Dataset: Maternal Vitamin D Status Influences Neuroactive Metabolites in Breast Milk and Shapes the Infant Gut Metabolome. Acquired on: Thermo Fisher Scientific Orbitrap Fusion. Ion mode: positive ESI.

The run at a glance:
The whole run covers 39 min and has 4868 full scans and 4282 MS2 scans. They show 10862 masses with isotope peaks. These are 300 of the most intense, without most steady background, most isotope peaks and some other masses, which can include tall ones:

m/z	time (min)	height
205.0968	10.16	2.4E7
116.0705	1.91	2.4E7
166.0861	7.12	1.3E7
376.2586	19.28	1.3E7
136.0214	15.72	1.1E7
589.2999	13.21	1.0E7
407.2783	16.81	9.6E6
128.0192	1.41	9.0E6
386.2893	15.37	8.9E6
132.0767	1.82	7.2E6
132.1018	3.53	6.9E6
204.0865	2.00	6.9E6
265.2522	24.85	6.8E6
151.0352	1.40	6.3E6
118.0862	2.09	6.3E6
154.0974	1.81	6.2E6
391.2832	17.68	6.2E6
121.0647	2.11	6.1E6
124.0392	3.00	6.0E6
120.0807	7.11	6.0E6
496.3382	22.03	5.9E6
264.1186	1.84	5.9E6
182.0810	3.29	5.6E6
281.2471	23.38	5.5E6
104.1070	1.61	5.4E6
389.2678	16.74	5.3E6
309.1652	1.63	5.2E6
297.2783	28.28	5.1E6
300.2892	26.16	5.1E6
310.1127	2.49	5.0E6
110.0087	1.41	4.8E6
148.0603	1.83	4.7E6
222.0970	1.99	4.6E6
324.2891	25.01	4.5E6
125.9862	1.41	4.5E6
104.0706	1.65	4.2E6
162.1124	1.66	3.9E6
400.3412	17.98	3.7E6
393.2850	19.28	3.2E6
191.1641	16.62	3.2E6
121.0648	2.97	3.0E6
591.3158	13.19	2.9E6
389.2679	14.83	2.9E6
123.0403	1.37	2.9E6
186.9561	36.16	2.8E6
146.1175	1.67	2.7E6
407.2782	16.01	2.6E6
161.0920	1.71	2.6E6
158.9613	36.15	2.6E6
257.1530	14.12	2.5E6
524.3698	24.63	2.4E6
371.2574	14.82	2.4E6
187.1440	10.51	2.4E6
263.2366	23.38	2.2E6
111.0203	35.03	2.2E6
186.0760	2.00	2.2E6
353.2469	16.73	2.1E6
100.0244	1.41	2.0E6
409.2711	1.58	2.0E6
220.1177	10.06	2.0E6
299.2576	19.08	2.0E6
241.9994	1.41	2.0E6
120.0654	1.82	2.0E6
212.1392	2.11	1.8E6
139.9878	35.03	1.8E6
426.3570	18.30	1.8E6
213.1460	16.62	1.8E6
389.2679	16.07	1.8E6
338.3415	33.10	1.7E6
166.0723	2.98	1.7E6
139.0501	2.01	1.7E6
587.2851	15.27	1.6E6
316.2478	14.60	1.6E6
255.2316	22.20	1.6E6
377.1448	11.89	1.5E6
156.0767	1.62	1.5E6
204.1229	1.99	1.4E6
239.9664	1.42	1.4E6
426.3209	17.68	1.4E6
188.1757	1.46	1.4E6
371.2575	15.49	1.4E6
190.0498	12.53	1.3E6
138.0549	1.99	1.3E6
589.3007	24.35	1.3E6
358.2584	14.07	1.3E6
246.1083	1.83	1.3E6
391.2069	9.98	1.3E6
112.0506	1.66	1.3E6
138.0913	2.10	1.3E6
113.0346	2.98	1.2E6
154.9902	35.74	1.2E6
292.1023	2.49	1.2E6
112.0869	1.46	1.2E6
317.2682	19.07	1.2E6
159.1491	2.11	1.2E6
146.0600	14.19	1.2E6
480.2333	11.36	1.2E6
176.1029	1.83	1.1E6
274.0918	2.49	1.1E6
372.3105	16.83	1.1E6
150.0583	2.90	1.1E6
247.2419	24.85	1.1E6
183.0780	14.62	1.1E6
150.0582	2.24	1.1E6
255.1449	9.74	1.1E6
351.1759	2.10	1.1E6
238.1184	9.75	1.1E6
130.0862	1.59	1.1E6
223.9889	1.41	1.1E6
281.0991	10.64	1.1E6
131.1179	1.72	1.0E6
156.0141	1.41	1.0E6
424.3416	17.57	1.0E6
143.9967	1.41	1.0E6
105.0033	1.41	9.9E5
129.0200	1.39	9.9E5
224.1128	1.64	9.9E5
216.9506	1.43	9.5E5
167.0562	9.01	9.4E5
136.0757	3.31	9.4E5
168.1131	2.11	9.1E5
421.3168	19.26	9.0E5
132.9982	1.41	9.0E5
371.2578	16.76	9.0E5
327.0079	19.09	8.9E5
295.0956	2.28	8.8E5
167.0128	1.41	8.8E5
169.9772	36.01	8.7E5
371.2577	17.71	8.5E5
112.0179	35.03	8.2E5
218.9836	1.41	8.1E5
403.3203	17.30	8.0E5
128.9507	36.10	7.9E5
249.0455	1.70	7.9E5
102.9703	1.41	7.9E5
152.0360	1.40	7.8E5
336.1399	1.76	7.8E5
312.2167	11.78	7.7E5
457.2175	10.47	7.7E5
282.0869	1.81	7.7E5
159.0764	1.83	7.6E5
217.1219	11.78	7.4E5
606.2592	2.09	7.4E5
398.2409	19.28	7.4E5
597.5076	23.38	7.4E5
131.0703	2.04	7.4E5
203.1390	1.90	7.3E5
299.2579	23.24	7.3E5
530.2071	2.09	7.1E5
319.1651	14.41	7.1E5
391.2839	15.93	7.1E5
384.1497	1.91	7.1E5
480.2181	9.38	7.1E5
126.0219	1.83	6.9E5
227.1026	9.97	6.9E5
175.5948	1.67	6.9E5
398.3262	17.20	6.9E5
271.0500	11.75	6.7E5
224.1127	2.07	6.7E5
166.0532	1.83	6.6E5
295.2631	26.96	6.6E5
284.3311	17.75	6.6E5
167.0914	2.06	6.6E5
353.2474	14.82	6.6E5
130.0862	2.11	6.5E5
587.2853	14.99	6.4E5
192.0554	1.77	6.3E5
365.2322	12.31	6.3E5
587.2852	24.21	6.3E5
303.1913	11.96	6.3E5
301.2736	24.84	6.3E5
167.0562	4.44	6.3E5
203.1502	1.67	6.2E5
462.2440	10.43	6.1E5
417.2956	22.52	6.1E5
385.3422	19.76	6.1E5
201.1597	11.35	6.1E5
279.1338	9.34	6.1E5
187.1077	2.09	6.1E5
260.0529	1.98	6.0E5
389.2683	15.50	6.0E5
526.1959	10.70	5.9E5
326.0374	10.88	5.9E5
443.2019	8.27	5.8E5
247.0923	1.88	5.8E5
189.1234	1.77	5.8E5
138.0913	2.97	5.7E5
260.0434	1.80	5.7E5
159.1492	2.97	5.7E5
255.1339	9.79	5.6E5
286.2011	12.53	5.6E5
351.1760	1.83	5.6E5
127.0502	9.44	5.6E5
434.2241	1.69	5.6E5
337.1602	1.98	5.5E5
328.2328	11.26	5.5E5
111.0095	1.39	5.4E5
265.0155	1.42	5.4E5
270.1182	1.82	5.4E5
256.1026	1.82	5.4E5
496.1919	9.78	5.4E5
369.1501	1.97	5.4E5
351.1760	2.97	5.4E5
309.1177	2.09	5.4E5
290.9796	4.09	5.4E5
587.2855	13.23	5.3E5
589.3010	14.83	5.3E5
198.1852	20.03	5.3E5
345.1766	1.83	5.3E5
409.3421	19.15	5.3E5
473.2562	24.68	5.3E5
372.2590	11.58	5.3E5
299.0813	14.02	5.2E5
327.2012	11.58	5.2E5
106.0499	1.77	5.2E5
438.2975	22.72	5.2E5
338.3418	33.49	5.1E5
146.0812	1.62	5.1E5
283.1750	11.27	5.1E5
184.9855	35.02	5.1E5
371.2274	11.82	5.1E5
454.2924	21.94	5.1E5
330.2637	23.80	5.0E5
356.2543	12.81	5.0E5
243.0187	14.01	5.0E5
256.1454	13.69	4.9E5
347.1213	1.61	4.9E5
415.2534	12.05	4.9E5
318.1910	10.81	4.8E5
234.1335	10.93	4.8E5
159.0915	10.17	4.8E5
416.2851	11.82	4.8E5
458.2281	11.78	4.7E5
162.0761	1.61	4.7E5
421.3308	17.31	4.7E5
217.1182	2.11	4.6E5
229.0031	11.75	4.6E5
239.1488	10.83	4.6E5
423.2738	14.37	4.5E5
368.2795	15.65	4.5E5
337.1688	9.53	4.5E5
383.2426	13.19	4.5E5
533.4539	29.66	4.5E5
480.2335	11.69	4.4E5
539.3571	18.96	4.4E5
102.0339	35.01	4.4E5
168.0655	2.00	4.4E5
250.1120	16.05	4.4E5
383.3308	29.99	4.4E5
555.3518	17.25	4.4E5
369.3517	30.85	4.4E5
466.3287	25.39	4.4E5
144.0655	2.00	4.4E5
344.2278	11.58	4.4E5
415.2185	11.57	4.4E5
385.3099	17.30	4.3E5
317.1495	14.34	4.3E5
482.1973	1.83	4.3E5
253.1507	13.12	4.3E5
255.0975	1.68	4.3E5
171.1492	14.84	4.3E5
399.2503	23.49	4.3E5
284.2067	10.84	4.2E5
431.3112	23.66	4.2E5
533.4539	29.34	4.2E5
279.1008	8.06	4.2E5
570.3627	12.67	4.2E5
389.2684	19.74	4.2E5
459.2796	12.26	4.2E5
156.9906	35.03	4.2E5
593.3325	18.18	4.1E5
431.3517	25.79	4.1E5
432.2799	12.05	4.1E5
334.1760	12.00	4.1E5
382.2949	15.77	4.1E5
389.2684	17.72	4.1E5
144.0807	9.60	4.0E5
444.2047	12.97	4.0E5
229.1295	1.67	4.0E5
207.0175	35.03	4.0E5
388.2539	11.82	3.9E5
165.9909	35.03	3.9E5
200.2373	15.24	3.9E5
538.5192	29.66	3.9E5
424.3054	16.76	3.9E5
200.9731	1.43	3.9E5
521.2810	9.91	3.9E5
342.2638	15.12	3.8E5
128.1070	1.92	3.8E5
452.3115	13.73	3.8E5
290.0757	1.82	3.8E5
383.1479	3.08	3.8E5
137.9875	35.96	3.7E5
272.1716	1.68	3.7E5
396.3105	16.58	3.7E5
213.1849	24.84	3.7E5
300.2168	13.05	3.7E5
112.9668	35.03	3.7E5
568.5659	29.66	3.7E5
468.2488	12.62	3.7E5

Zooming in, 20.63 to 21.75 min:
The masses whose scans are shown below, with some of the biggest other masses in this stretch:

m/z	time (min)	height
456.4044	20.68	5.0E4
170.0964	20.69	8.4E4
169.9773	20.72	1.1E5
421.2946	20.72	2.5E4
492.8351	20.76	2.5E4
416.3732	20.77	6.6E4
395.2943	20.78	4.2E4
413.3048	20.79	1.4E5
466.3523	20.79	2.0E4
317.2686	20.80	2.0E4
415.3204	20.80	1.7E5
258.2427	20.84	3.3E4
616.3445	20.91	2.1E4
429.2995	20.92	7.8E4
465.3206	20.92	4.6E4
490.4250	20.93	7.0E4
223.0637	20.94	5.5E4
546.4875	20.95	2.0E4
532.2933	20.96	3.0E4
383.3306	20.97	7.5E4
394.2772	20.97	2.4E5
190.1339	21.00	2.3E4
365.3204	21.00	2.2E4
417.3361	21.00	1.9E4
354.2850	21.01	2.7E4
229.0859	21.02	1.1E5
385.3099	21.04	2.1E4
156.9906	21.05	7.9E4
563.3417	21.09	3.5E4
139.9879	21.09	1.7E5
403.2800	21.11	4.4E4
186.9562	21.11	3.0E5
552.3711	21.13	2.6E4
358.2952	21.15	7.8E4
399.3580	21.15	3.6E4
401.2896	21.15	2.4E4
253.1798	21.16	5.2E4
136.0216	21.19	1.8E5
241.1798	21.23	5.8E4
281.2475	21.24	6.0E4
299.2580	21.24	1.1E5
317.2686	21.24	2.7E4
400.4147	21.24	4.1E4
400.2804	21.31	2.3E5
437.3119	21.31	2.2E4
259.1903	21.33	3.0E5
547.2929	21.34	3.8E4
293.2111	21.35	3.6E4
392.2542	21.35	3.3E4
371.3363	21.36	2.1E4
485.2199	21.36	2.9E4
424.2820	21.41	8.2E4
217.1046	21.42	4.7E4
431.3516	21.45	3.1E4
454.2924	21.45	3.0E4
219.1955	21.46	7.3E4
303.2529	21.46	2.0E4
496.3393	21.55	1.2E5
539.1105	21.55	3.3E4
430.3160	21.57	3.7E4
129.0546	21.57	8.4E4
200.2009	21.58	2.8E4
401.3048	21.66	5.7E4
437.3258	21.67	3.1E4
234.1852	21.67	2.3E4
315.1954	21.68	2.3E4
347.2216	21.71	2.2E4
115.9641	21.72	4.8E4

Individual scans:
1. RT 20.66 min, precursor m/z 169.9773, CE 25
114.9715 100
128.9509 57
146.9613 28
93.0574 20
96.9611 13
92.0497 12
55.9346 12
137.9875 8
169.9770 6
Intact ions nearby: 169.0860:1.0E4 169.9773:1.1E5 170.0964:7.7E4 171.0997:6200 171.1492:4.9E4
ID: Reads as inorganic or metal-containing ion. (p = 0.80)

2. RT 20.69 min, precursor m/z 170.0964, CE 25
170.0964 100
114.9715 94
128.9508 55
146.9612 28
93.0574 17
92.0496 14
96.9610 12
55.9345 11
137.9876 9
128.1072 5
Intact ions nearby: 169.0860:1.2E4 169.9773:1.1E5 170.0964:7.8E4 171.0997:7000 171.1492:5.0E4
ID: The ion is C12H12N+. Much of the strong signal is not assigned to this ion. The spectrum may be mixed.

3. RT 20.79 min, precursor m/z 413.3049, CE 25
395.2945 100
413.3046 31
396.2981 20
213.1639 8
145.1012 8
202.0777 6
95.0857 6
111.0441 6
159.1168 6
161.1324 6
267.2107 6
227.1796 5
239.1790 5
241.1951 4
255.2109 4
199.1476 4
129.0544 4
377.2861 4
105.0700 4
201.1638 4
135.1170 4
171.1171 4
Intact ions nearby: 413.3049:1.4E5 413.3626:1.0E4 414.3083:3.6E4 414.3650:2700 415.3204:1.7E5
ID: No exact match. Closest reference: trihydroxycholestanoic acid, CC(CCCC(C)C1CCC2C3C(O)CC4CC(O)CCC4(C)C3CC(O)C12C)C(=O)O ([M+H-2H2O]+ 415.3207), shifted by -2.0157 (-H2). That gives C27H41O3+. The link is tentative.
Peaks:
- 413.3046 precursor
- 395.2945 C27H39O2+ loss of H2O
- 255.2109 C19H27+
- 241.1951 C18H25+
- 239.1790 C18H23+
- 227.1796 C17H23+
- 213.1639 C16H21+
- 201.1638 C15H21+
- 199.1476 C15H19+
- 171.1171 C13H15+
- 161.1324 C12H17+
- 159.1168 C12H15+
- 145.1012 C11H13+
- 135.1170 C10H15+
- 105.0700 C8H9+
- 95.0857 C7H11+

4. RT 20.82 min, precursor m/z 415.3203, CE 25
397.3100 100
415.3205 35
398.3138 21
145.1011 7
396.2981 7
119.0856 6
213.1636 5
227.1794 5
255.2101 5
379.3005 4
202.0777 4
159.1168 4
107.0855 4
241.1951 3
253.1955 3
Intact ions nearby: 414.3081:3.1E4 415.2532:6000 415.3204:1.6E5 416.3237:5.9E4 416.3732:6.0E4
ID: The ion is C27H43O3+. (p = 1.00).
Peaks:
- 415.3205 precursor
- 397.3100 C27H41O2+ loss of H2O
- 379.3005 C27H39O+ loss of 2 H2O
- 255.2101 C19H27+
- 227.1794 C17H23+
- 213.1636 C16H21+
- 145.1011 C11H13+
- 119.0856 C9H11+

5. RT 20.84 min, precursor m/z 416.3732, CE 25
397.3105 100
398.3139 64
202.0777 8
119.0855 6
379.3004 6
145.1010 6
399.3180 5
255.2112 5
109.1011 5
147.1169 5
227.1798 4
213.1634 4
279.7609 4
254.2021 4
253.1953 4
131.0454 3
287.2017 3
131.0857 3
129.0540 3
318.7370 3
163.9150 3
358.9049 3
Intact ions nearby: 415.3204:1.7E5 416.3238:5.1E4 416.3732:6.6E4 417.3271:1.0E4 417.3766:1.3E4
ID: Ion formula probably C24H50NO4+. A better scan would help confirm this. Much of the strong signal is not assigned to this ion.

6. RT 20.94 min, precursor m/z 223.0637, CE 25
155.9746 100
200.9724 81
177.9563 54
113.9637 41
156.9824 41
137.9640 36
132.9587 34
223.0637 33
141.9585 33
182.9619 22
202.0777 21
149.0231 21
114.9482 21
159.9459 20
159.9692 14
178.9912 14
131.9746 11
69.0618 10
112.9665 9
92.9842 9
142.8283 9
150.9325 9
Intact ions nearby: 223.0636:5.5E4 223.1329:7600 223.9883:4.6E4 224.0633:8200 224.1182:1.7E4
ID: Reads as inorganic or metal-containing ion. (p = 0.80)

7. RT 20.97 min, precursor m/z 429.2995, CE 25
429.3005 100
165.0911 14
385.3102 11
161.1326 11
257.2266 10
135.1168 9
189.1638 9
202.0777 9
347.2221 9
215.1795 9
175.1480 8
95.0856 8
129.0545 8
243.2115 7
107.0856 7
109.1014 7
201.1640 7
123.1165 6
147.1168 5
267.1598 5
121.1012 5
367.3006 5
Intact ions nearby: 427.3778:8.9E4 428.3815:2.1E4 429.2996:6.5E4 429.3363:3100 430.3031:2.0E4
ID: Ion formula probably C27H41O4+. (p = 0.51).
Peaks:
- 429.3005 precursor
- 385.3102 C26H41O2+ loss of CO2
- 367.3006 C26H39O+ loss of CH2O3
- 347.2221 C21H31O4+ loss of C6H10
- 267.1598 C15H23O4+
- 257.2266 C19H29+
- 243.2115 C18H27+
- 215.1795 C16H23+
- 201.1640 C15H21+
- 189.1638 C14H21+
- 175.1480 C13H19+
- 165.0911 C10H13O2+
- 161.1326 C12H17+
- 147.1168 C11H15+
- 135.1168 C10H15+
- 129.0545 C6H9O3+
- 123.1165 C9H15+
- 121.1012 C9H13+
- 109.1014 C8H13+
- 107.0856 C8H11+
- 95.0856 C7H11+

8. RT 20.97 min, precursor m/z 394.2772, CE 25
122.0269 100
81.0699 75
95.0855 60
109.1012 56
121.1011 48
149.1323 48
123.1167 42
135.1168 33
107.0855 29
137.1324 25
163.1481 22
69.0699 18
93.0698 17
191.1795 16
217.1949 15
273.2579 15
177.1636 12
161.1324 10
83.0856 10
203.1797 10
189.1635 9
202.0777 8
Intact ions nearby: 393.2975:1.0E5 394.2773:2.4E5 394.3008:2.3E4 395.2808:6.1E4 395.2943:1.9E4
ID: Tentatively S-geranylgeranyl-cysteine, CC(C)=CCCC(C)=CCCC(C)=CCCC(C)=CCSCC(N)C(=O)O (C23H39NO2S, [M+H]+). (p = 0.58). Likely class: Prenol lipids.
Chance of each structure for C23H39NO2S [M+H]+:
- S-geranylgeranyl-cysteine, CC(C)=CCCC(C)=CCCC(C)=CCCC(C)=CCSCC(N)C(=O)O, p=0.58
- CC(C)=CCCC(C)=CCC(C=C(C)CCC=C(C)C)SCC(N)C(=O)O, p=0.06
- CC(C)=CCCC(C)=CCCC(C)=CCCC(C)=CCNC(CS)C(=O)O, p=0.05
- CC(C)=CCCC(C)=CCCC(C)=CCCC(C)=CCOC(=O)C(N)CS, p=0.03
- none of these, p=0.28
Peaks:
- 273.2579 C20H33+
- 217.1949 C16H25+
- 203.1797 C15H23+
- 191.1795 C14H23+
- 189.1635 C14H21+
- 177.1636 C13H21+
- 163.1481 C12H19+
- 161.1324 C12H17+
- 149.1323 C11H17+
- 137.1324 C10H17+
- 135.1168 C10H15+
- 123.1167 C9H15+
- 122.0269 C3H8NO2S+
- 121.1011 C9H13+
- 109.1012 C8H13+
- 107.0855 C8H11+
- 95.0855 C7H11+
- 93.0698 C7H9+
- 83.0856 C6H11+
- 81.0699 C6H9+
- 69.0699 C5H9+

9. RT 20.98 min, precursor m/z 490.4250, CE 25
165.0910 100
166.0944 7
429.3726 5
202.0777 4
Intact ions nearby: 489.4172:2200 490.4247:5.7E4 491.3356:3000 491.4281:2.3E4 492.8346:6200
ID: The ion is C31H56NO3+. (p = 0.96). Likely class: Prenol lipids.
Peaks:
- 429.3726 C29H49O2+ loss of C2H7NO
- 165.0910 C10H13O2+

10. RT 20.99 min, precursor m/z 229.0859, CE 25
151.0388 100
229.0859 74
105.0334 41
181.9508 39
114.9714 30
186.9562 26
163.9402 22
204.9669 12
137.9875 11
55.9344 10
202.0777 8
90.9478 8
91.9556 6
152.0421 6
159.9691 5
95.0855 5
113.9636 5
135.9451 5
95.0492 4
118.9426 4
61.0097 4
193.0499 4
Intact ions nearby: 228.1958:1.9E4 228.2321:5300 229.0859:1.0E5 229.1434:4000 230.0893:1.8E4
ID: [M+H]+ of C14H12O3; probably oxybenzone, COc1ccc(C(=O)c2ccccc2)c(O)c1 or a near isomer. (p = 0.84).
Chance of each structure for C14H12O3 [M+H]+:
- oxybenzone, COc1ccc(C(=O)c2ccccc2)c(O)c1, p=0.47
- none of these, p=0.53
Peaks:
- 229.0859 precursor
- 151.0388 C8H7O3+ loss of C6H6
- 105.0334 C7H5O+
- 95.0492 C6H7O+

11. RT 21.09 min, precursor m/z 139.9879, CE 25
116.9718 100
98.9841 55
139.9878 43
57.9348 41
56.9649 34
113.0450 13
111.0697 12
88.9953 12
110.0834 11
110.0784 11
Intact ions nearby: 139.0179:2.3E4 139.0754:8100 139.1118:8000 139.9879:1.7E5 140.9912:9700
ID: Reads as inorganic or metal-containing ion. (p = 0.80)

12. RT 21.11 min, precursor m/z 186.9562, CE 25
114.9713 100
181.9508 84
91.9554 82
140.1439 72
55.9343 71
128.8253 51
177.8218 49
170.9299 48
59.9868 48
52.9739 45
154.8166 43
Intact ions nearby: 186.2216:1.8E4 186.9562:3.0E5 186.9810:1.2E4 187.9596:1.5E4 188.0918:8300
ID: Reads as inorganic or metal-containing ion. (p = 0.65)

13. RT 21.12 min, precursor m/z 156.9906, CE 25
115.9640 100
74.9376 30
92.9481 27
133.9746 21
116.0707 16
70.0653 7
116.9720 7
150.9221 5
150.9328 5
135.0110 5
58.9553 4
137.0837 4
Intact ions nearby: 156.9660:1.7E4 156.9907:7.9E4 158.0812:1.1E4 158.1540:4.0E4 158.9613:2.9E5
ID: Reads as inorganic or metal-containing ion. (p = 0.80)

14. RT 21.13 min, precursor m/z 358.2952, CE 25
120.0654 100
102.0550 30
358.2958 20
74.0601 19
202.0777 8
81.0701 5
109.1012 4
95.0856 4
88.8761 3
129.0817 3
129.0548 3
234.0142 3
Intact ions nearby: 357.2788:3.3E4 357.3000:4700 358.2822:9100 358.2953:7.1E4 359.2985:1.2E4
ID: Level 2: Thr-C16:0 | C20H39NO4 | [M+H]+ | CCCCCCCCCCCCCCCC(=O)NC(C(=O)O)C(C)O Branching and double-bond position are not determined by this spectrum.
Peaks:
- 358.2958 precursor
- 120.0654 C4H10NO3+
- 109.1012 C8H13+
- 102.0550 C4H8NO2+
- 95.0856 C7H11+
- 81.0701 C6H9+
- 74.0601 C3H8NO+

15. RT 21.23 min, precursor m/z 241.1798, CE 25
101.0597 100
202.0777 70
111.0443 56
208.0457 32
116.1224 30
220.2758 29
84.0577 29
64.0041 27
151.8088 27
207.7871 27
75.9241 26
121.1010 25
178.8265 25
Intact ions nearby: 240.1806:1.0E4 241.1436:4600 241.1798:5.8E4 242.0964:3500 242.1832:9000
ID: Ion formula probably C14H25O3+. Much of the strong signal is not assigned to this ion.

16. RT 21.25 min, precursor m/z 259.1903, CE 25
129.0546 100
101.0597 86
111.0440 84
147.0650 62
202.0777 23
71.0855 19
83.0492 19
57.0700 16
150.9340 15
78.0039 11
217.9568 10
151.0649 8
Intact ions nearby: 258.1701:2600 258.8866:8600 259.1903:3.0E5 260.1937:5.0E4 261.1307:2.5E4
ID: [M+H]+ of C14H26O4; probably Mono(2-ethylhexyl) adipate, CCCCC(CC)COC(=O)CCCCC(=O)O or a near isomer. (p = 0.82). Likely class: Fatty Acyls.
Chance of each structure for C14H26O4 [M+H]+:
- Mono(2-ethylhexyl) adipate, CCCCC(CC)COC(=O)CCCCC(=O)O, p=0.20
- Diisobutyl adipate, CC(C)COC(=O)CCCCC(=O)OCC(C)C, p=0.04
- none of these, p=0.76
Peaks:
- 147.0650 C6H11O4+
- 129.0546 C6H9O3+
- 111.0440 C6H7O2+
- 101.0597 C5H9O2+
- 83.0492 C5H7O+
- 71.0855 C5H11+
- 57.0700 C4H9+

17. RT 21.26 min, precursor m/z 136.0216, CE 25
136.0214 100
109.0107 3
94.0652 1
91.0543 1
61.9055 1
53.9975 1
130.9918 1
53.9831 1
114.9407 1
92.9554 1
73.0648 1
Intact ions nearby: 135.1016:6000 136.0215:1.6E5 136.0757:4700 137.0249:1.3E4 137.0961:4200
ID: The ion is C7H6NS+.

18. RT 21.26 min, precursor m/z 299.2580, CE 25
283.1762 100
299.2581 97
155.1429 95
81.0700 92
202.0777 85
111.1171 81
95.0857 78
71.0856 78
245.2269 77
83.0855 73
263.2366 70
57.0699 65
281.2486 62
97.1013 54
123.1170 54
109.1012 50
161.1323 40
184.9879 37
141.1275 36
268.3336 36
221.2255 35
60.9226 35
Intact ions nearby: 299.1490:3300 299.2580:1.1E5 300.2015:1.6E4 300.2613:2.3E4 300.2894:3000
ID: C18H35O3+; most likely C18H34O3 as [M+H]+. No structure assigned. (p = 0.84). Likely class: Fatty Acyls.
Peaks:
- 299.2581 precursor
- 263.2366 C18H31O+ loss of 2 H2O
- 245.2269 C18H29+ loss of 3 H2O
- 221.2255 C16H29+ loss of C2H6O3
- 161.1323 C12H17+
- 155.1429 C10H19O+
- 141.1275 C9H17O+
- 123.1170 C9H15+
- 111.1171 C8H15+
- 109.1012 C8H13+
- 97.1013 C7H13+
- 95.0857 C7H11+
- 83.0855 C6H11+
- 81.0700 C6H9+
- 71.0856 C5H11+
- 57.0699 C4H9+

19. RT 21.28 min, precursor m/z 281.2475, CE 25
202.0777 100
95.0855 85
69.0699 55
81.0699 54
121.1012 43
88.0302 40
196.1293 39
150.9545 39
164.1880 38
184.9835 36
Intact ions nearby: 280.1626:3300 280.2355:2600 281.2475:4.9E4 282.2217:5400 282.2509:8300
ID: The ion is C18H33O2+.

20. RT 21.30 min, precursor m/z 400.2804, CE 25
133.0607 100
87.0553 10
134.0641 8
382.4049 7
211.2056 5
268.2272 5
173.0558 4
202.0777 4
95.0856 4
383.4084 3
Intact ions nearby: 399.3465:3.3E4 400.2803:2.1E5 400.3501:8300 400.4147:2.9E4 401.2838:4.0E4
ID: [M+H]+ of C20H37N3O5; a weak lead is CCCCCCCCCCCCCC(=O)NCC(=O)NC(CC(N)=O)C(=O)O or something close to it. (p = 0.70). Likely class: Carboxylic acids and derivatives.
Peaks:
- 268.2272 C16H30NO2+
- 211.2056 C14H27O+
- 173.0558 C6H9N2O4+
- 133.0607 C4H9N2O3+
- 87.0553 C3H7N2O+

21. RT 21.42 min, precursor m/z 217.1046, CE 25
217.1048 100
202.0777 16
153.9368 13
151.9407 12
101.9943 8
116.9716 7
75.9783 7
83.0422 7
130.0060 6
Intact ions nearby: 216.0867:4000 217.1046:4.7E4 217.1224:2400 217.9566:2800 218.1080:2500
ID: Reads as inorganic or metal-containing ion. A better scan would help confirm this. (p = 0.78)

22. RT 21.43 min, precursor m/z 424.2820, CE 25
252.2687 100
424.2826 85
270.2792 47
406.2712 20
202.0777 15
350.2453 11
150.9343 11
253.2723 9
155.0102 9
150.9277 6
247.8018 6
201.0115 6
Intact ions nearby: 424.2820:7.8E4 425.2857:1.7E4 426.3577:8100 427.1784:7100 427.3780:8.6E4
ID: A weak lead: LPE O-15:1, C20H42NO6P, [M+H]+. (p = 0.84).
Peaks:
- 424.2826 precursor
- 406.2712 C20H41NO5P+ loss of H2O
- 350.2453 C17H37NO4P+ loss of C3H6O2
- 270.2792 C17H36NO+
- 252.2687 C17H34N+
- 155.0102 C3H8O5P+

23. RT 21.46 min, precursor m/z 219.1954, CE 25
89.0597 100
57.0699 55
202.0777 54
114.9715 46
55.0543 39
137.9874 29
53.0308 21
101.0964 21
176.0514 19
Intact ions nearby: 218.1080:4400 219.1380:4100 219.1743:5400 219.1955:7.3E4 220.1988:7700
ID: C12H27O3+; most likely C12H26O3 as [M+H]+. No structure assigned. (p = 0.95). Likely class: Organooxygen compounds.
Peaks:
- 101.0964 C6H13O+
- 57.0699 C4H9+
- 55.0543 C4H7+

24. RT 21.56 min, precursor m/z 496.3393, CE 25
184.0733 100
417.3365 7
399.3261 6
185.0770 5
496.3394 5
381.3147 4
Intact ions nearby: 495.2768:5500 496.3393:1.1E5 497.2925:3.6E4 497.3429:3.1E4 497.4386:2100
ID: The ion is C24H51NO7P+. (p = 0.99). Likely class: Glycerophospholipids.
Peaks:
- 496.3394 precursor
- 184.0733 C5H15NO4P+

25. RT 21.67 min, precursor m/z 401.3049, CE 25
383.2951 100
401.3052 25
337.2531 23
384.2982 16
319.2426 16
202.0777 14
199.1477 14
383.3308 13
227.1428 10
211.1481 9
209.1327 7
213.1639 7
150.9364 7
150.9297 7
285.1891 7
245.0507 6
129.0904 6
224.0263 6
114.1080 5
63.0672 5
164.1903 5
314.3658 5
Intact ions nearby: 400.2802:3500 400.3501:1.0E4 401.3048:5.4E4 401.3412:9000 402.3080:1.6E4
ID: The ion is C26H41O3+. (p = 0.93).
Peaks:
- 401.3052 precursor
- 383.2951 C26H39O2+ loss of H2O
- 337.2531 C24H33O+
- 319.2426 C24H31+
- 227.1428 C16H19O+
- 213.1639 C16H21+
- 211.1481 C16H19+
- 209.1327 C16H17+
- 199.1477 C15H19+
- 129.0904 C7H13O2+

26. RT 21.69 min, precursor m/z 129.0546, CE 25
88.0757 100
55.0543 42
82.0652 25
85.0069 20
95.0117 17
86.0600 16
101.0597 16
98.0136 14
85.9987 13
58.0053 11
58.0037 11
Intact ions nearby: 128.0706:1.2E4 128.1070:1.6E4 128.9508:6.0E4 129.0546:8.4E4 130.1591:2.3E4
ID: The ion is C6H9O3+. A better scan would help confirm this. Much of the strong signal is not assigned to this ion.

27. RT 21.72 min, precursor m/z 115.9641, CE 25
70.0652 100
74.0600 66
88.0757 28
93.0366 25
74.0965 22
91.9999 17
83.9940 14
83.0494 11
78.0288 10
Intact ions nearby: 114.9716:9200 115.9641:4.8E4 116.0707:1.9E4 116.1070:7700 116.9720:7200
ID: Unknown.

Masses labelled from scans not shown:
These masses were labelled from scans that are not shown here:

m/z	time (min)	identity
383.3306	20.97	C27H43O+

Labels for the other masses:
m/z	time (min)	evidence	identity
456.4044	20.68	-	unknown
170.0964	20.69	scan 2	probably C12H12N+ (the spectrum may be mixed)
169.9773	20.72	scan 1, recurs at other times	probably an inorganic or metal-containing ion (perhaps background, or a peak's tail)
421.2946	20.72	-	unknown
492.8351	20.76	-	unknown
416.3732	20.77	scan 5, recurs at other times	tentatively C24H50NO4+ (the spectrum may be mixed) (perhaps background, or a peak's tail)
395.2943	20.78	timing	probably an in-source fragment of the molecule that gives 413.3048 (C27H41O3+)
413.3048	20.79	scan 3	C27H41O3+
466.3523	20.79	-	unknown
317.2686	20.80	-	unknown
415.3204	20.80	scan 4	C27H43O3+
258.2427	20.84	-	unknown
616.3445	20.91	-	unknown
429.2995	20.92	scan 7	tentatively C27H41O4+
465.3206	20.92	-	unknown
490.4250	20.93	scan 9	C31H56NO3+
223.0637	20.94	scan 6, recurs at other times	probably an inorganic or metal-containing ion (perhaps background, or a peak's tail)
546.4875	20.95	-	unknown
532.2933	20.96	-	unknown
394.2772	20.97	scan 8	tentatively S-geranylgeranyl-cysteine, C23H39NO2S [M+H]+
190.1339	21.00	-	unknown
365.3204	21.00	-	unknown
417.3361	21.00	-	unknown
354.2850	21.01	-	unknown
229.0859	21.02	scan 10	likely oxybenzone or an isomer, C14H12O3 [M+H]+
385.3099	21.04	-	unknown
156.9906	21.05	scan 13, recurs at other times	probably an inorganic or metal-containing ion (perhaps background, or a peak's tail)
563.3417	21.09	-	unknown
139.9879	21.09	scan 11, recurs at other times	probably an inorganic or metal-containing ion (perhaps background, or a peak's tail)
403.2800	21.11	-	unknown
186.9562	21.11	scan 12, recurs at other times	probably an inorganic or metal-containing ion (perhaps background, or a peak's tail)
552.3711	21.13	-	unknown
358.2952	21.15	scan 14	putatively Thr-C16:0 or an isomer, C20H39NO4 [M+H]+
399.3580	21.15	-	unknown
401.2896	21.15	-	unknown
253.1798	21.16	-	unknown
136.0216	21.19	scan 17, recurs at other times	probably C7H6NS+ (perhaps background, or a peak's tail)
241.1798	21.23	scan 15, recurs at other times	tentatively C14H25O3+ (the spectrum may be mixed) (perhaps background, or a peak's tail)
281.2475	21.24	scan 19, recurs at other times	probably C18H33O2+ (perhaps background, or a peak's tail)
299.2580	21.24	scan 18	probably C18H34O3 [M+H]+
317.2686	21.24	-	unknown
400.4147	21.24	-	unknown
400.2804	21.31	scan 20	tentatively CCCCCCCCCCCCCC(=O)NCC(=O)NC(CC(N)=O)C(=O)O or an isomer, C20H37N3O5 [M+H]+
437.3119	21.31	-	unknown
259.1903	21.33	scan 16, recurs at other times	likely Mono(2-ethylhexyl) adipate or an isomer, C14H26O4 [M+H]+, usually a lab contaminant (perhaps background, or a peak's tail)
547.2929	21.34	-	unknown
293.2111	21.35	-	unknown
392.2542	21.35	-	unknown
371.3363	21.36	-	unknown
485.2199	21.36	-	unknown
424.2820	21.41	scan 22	tentatively LPE O-15:1, C20H42NO6P [M+H]+
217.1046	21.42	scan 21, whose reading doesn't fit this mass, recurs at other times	unknown (perhaps background, or a peak's tail)
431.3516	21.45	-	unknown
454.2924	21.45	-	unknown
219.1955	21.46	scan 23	probably C12H26O3 [M+H]+
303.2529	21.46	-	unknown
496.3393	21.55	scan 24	C24H51NO7P+
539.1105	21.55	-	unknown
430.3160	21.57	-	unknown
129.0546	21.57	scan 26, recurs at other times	probably C6H9O3+ (the spectrum may be mixed) (perhaps background, or a peak's tail)
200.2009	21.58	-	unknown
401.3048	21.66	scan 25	C26H41O3+
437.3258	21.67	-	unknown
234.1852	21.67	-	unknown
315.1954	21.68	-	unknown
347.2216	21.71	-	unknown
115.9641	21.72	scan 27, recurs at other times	unknown (perhaps background, or a peak's tail)